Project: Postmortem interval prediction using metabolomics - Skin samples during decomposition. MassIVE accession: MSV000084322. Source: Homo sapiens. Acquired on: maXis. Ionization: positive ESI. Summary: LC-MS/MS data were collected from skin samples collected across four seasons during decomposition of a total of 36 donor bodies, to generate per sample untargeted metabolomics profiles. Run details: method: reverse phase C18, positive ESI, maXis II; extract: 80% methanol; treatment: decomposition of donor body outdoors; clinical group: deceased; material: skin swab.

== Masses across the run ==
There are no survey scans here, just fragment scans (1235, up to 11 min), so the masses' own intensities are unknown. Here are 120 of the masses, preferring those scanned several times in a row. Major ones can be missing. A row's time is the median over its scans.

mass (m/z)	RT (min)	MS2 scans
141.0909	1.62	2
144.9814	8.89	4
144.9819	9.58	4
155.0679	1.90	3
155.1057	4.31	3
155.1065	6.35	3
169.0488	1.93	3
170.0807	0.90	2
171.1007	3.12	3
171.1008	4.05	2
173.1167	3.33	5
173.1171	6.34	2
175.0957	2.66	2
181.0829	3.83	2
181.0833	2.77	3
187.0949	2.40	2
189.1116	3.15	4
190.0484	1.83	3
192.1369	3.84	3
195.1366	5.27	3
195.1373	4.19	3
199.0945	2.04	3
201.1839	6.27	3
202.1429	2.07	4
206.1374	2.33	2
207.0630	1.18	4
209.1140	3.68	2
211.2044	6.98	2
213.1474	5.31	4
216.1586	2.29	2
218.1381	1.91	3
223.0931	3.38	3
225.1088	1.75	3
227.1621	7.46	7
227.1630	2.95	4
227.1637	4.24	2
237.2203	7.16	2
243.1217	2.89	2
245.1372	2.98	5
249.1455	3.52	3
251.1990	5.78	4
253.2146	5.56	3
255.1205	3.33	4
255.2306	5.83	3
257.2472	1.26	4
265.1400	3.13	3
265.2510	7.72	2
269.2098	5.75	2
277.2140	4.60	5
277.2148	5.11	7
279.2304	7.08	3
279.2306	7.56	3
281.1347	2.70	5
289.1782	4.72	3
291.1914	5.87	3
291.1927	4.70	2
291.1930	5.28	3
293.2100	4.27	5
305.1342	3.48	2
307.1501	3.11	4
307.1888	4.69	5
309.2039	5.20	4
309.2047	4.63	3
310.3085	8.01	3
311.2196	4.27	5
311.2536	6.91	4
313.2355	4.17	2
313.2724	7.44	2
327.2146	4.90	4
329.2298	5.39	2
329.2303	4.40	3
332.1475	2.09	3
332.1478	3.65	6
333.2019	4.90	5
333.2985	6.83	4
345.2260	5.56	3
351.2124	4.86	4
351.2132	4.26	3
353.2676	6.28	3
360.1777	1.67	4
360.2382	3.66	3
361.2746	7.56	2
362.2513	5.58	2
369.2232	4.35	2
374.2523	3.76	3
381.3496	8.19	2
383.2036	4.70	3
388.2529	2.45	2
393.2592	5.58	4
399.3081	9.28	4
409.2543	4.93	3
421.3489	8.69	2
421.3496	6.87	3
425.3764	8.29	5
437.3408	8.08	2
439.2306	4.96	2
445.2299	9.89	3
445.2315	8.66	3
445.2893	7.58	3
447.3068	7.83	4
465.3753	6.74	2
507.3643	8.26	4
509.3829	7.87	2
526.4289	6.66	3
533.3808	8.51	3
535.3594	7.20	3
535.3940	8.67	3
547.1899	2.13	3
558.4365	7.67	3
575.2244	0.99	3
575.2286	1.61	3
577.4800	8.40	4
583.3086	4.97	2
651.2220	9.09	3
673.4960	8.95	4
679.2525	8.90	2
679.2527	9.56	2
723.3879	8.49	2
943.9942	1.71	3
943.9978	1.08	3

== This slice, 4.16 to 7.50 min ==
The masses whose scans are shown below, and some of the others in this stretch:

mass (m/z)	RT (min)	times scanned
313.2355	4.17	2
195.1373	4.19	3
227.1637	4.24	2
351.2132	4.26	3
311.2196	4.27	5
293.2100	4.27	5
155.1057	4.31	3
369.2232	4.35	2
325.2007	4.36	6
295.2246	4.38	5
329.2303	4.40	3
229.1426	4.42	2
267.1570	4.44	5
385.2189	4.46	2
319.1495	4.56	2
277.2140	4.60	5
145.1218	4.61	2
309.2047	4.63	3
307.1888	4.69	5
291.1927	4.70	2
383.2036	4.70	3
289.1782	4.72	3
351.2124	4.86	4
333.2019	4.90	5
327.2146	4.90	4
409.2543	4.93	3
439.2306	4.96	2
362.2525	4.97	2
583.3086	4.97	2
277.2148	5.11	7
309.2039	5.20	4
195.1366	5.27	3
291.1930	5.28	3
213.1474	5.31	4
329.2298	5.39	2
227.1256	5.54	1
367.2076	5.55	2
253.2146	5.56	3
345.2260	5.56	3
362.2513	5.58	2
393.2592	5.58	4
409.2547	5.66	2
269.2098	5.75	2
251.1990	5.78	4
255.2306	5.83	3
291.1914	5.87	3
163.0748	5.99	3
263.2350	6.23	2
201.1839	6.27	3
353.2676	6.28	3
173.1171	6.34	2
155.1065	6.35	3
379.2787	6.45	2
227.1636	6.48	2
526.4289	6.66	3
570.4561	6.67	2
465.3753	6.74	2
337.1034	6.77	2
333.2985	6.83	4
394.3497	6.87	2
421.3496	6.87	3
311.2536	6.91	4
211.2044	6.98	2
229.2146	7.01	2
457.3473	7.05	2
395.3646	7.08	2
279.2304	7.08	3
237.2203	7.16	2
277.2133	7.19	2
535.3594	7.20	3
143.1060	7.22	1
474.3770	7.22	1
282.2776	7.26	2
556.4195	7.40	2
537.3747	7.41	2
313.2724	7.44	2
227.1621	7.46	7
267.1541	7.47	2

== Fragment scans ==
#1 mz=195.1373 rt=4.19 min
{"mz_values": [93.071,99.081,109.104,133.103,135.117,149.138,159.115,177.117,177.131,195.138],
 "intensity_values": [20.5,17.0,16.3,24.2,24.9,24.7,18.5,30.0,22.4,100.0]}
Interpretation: Composition C12H19O2+; not identified further.

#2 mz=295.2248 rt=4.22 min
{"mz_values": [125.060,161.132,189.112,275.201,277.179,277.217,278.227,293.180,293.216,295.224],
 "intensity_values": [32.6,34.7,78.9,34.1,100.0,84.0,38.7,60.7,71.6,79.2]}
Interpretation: Composition C18H31O3+; not identified further. This scan alone may not settle the call. Some main peaks are unassigned, so the spectrum may be mixed.

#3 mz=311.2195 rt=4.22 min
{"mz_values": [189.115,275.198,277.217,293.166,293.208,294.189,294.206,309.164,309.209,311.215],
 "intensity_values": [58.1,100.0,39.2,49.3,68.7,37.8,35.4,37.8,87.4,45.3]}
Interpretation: Composition C18H31O4+; not identified further. This scan alone may not settle the call.

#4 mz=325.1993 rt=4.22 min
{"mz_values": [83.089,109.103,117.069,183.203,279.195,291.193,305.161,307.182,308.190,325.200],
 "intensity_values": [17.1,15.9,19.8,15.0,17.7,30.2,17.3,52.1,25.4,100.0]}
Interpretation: Tentative composition C18H29O5+. This scan alone may not settle the call. Some main peaks are unassigned, so the spectrum may be mixed.

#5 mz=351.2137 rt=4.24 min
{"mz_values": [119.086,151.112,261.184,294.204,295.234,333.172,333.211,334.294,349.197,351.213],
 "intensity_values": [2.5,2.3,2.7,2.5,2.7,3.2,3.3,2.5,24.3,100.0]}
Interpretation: Tentative composition C20H31O5+. This scan alone may not settle the call.

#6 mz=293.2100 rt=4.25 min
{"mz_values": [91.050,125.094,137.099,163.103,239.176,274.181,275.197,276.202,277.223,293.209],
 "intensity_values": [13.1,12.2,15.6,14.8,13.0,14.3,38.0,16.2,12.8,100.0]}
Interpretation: Composition C18H29O3+; not identified further. This scan alone may not settle the call.

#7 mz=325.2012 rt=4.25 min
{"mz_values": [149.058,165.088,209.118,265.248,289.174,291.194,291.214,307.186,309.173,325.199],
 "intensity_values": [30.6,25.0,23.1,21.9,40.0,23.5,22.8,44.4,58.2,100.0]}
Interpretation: Tentative composition C18H29O5+. This scan alone may not settle the call. Some main peaks are unassigned, so the spectrum may be mixed.

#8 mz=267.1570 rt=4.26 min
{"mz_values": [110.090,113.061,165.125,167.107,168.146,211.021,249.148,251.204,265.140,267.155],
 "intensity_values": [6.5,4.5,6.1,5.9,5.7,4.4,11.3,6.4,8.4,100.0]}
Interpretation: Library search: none. No confident formula. Neutral losses: H2O to 249.148.

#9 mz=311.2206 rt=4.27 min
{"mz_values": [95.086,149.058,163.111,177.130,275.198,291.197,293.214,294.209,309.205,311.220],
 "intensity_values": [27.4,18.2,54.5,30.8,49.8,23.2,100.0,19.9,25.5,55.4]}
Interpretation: Tentative composition C18H31O4+.
Peak formulas, by exact mass:
95.086 C7H11+
163.111 C11H15O+
275.198 C18H27O2+ (loss of 2 H2O)
293.214 C18H29O3+ (loss of H2O)
311.220 precursor

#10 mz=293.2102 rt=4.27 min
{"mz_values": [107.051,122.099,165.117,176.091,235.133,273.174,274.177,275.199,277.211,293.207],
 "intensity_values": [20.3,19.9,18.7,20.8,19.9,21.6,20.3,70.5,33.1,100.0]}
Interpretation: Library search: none. No confident formula. Neutral losses: H2O to 275.199.

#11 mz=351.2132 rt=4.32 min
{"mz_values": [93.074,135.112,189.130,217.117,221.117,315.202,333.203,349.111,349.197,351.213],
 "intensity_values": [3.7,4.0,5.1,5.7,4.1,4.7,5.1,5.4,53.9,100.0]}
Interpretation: Tentative composition C20H31O5+. This scan alone may not settle the call.

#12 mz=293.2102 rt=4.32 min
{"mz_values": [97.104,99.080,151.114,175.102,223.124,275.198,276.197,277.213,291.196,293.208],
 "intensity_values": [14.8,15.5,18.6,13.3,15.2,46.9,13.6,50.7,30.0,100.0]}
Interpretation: Composition C18H29O3+; not identified further. This scan alone may not settle the call.

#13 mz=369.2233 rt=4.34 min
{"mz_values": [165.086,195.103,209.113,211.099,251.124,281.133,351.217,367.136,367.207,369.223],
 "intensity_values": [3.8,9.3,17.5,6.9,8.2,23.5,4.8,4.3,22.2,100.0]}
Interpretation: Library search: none. No confident formula.

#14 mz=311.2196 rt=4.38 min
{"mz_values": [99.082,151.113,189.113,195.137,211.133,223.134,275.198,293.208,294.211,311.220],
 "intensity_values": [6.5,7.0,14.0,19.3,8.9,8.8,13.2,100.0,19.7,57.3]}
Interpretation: C18H31O4+; most likely C18H30O4 as [M+H]+. No structure assigned.

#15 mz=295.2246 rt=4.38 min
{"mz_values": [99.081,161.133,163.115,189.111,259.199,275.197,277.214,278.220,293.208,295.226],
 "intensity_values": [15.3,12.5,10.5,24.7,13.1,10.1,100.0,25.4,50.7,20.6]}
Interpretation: C18H31O3+; most likely C18H30O3 as [M+H]+. No structure assigned.

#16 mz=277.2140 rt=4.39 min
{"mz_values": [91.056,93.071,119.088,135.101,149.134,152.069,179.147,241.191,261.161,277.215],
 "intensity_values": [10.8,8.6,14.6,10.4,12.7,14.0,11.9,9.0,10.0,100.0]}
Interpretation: Tentative composition C18H29O2+. This scan alone may not settle the call.

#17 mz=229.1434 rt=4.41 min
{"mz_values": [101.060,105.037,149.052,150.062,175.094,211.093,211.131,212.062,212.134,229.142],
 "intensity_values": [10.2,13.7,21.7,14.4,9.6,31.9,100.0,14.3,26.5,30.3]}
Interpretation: Composition C12H21O4+; not identified further. This scan alone may not settle the call.

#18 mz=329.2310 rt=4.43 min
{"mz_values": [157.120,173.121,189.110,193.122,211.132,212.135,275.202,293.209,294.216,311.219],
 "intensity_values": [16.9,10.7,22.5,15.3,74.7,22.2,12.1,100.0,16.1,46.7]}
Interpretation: Composition C18H33O5+; not identified further. This scan alone may not settle the call.
Peak formulas, by exact mass:
211.132 C12H19O3+
275.202 C18H27O2+ (loss of 3 H2O)
293.209 C18H29O3+ (loss of 2 H2O)
311.219 C18H31O4+ (loss of H2O)

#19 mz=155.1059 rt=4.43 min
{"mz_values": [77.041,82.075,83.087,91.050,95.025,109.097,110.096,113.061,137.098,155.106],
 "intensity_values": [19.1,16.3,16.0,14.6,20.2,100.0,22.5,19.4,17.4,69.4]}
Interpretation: C9H15O2+; most likely C9H14O2 as [M+H]+. No structure assigned.

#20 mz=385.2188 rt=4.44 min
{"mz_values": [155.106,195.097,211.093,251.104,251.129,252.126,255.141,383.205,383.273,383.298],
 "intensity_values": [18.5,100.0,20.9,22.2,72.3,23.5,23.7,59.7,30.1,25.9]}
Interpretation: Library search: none. No confident formula.

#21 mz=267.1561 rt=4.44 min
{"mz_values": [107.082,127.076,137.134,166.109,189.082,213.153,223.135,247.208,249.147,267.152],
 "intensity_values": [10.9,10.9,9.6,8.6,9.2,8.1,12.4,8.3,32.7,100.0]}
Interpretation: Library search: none. No confident formula. Neutral losses: H2O to 249.147. Fragments with one fitting formula: 137.134 C10H17+.

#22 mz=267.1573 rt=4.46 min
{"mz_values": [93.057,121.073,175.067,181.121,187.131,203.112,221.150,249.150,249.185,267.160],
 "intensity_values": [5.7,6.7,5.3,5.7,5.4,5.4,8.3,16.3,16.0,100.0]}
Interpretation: C15H23O4+; most likely C15H22O4 as [M+H]+. No structure assigned.

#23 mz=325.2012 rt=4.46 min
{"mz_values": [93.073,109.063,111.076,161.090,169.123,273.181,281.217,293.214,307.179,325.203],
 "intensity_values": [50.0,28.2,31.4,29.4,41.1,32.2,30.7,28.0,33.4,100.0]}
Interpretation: Tentative composition C18H29O5+. This scan alone may not settle the call. Some main peaks are unassigned, so the spectrum may be mixed.

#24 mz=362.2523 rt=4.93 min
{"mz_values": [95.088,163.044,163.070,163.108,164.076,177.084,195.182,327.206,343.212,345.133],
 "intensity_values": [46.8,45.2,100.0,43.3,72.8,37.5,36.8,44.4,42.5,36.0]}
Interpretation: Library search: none. No confident formula.

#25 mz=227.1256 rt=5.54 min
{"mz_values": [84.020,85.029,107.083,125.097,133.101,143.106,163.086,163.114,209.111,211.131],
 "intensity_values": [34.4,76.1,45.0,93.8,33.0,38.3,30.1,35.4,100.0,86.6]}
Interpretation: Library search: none. No confident formula.

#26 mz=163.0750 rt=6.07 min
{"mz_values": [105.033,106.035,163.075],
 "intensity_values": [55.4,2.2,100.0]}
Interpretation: Composition C10H11O2+; not identified further.
Ranked candidates:
Allyl benzoate, C=CCOC(=O)c1ccccc1 as [M+H]+ (38%)
Benzoylacetone, CC(=O)CC(=O)c1ccccc1 as [M+H]+ (11%)
3-hydroxypropyl benzoate, O=C(OCCCO)c1ccccc1 as [M+H-H2O]+ (6%)
something else (45%)
Peak formulas, by exact mass:
105.033 C7H5O+ (loss of C3H6O)
163.075 precursor

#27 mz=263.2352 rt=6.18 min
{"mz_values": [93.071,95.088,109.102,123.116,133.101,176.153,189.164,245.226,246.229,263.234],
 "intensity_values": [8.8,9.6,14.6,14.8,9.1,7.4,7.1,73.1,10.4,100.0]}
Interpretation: Composition C18H31O+; not identified further.
Peak formulas, by exact mass:
93.071 C7H9+
109.102 C8H13+
123.116 C9H15+
133.101 C10H13+
189.164 C14H21+ (loss of C4H10O)
245.226 C18H29+ (loss of H2O)
263.234 precursor

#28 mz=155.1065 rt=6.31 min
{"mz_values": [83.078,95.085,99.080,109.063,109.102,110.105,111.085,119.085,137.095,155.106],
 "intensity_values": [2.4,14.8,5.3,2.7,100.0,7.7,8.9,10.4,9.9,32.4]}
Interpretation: C9H15O2+; most likely C9H14O2 as [M+H]+. No structure assigned.
Ranked candidates for C9H14O2 [M+H]+:
2-nonen-4-olide, CCCCCC1C=CC(=O)O1 (43%)
2-butan-2-yl-2,3-dihydropyran-6-one, CCC(C)C1CC=CC(=O)O1 (5%)
2-butyl-3-methyl-2H-furan-5-one, CCCCC1OC(=O)C=C1C (3%)
something else (49%)
Peak formulas, by exact mass:
95.085 C7H11+ (loss of C2H4O2)
99.080 C6H11O+ (loss of C3H4O)
109.102 C8H13+ (loss of CH2O2)
119.085 C9H11+ (loss of 2 H2O)
137.095 C9H13O+ (loss of H2O)
155.106 precursor

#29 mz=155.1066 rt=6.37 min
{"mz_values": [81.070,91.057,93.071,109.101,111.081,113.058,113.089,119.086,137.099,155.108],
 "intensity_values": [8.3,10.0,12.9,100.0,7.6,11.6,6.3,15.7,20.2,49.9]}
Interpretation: Composition C9H15O2+; not identified further.
Peak formulas, by exact mass:
81.070 C6H9+ (loss of C3H6O2)
93.071 C7H9+ (loss of C2H6O2)
109.101 C8H13+ (loss of CH2O2)
111.081 C7H11O+ (loss of C2H4O)
113.058 C6H9O2+ (loss of C3H6)
119.086 C9H11+ (loss of 2 H2O)
155.108 precursor

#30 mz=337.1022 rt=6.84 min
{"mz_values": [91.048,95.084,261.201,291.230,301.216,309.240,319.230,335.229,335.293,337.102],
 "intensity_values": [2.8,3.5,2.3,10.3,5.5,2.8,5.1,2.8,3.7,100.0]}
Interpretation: Tentative composition C18H18NaO5+. This ion alone may not settle the call.

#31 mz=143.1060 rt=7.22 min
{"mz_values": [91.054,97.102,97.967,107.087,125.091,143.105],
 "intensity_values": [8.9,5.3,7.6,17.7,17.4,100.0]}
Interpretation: C8H15O2+; most likely C8H14O2 as [M+H]+. No structure assigned.
Ranked candidates for C8H14O2 [M+H]+:
gamma-Octanolactone, CCCCC1CCC(=O)O1 (26%)
5,5-dimethyloxepan-2-one, CC1(C)CCOC(=O)CC1 (3%)
something else (71%)
Peak formulas, by exact mass:
91.054 C7H7+
97.102 C7H13+ (loss of CH2O2)
107.087 C8H11+ (loss of 2 H2O)
143.105 precursor

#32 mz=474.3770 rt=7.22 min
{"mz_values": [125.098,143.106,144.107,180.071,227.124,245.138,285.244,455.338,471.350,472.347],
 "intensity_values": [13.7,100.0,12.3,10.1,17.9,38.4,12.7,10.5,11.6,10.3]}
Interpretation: Tentative composition C26H52NO6+.
Peak formulas, by exact mass:
125.098 C8H13O+
143.106 C8H15O2+
245.138 C12H21O5+
285.244 C17H33O3+

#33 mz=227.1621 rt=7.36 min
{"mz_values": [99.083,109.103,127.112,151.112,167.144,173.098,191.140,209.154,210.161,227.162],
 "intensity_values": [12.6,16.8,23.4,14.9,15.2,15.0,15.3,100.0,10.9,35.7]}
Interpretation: Tentative composition C13H23O3+.
Peak formulas, by exact mass:
109.103 C8H13+
127.112 C8H15O+
151.112 C10H15O+ (loss of C3H8O2)
167.144 C11H19O+ (loss of C2H4O2)
209.154 C13H21O2+ (loss of H2O)

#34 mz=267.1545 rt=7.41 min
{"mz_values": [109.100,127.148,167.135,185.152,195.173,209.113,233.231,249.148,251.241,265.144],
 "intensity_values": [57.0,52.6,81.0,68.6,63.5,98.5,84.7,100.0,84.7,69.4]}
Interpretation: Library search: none. No confident formula. Fragments with one fitting formula: 127.148 C9H19+.

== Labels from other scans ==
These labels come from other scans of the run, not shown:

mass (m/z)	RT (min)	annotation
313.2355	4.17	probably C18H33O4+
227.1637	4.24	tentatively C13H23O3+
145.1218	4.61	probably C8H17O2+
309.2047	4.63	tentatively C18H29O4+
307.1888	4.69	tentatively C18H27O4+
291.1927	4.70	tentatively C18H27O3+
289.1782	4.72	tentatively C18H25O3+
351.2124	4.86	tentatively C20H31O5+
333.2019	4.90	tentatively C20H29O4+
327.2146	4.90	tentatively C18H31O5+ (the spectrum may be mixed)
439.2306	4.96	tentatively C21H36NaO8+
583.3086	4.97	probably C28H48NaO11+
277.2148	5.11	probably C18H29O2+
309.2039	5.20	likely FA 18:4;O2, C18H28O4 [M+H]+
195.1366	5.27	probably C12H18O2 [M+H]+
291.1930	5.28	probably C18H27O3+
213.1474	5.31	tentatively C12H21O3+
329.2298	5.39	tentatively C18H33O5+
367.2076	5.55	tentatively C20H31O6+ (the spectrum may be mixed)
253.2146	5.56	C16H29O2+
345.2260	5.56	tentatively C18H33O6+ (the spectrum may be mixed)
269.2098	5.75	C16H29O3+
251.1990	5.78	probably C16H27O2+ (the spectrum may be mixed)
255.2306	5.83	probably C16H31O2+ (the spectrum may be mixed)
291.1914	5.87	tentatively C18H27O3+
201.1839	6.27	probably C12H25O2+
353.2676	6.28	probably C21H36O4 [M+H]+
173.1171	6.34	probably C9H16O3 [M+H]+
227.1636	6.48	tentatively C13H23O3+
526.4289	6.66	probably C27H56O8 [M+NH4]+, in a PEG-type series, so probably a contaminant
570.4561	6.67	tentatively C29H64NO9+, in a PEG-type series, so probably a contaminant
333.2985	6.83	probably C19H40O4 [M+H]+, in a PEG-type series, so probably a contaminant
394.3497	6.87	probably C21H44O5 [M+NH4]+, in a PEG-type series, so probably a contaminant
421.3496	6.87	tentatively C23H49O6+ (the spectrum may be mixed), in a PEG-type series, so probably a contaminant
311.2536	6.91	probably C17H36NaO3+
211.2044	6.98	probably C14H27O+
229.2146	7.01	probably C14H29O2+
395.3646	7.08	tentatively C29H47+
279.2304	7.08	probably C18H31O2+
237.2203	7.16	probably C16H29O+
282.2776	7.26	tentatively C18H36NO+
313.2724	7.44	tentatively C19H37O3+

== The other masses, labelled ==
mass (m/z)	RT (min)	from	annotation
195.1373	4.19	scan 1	probably C12H19O2+
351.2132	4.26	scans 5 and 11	tentatively C20H31O5+
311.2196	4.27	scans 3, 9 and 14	probably C18H30O4 [M+H]+
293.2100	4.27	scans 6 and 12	probably C18H29O3+
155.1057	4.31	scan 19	probably C9H14O2 [M+H]+
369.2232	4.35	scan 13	unknown
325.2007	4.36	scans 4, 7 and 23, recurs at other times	tentatively C18H29O5+ (the spectrum may be mixed) (perhaps background, or a peak's tail)
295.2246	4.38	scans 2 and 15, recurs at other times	probably C18H30O3 [M+H]+ (perhaps background, or a peak's tail)
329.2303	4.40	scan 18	probably C18H33O5+
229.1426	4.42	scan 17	probably C12H21O4+
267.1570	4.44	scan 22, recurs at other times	probably C15H22O4 [M+H]+ (perhaps background, or a peak's tail)
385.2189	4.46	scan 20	unknown
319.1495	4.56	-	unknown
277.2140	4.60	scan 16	tentatively C18H29O2+
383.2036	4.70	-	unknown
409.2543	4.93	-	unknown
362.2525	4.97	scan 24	unknown
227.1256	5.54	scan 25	unknown
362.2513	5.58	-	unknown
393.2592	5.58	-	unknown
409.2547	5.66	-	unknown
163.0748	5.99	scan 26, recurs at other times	C10H11O2+ (perhaps background, or a peak's tail)
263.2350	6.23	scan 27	C18H31O+
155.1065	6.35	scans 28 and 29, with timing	probably [M+H-H2O]+ of the molecule that gives 173.1171 (C9H16O3)
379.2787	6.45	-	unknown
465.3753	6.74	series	likely an ethoxylated polymer, one of a series with steps of C2H4O
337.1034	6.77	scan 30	tentatively C18H18NaO5+
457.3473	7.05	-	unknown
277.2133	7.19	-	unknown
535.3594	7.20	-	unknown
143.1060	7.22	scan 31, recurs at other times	probably C8H14O2 [M+H]+ (perhaps background, or a peak's tail)
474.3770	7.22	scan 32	tentatively C26H52NO6+
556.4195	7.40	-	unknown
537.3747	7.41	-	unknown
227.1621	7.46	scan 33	tentatively C13H23O3+
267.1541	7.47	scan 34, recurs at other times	unknown (perhaps background, or a peak's tail)

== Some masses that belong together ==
- At 6.34 min, 2 masses probably come from one molecule, C9H16O3: 173.1171 [M+H]+ and 155.1065 [M+H-H2O]+.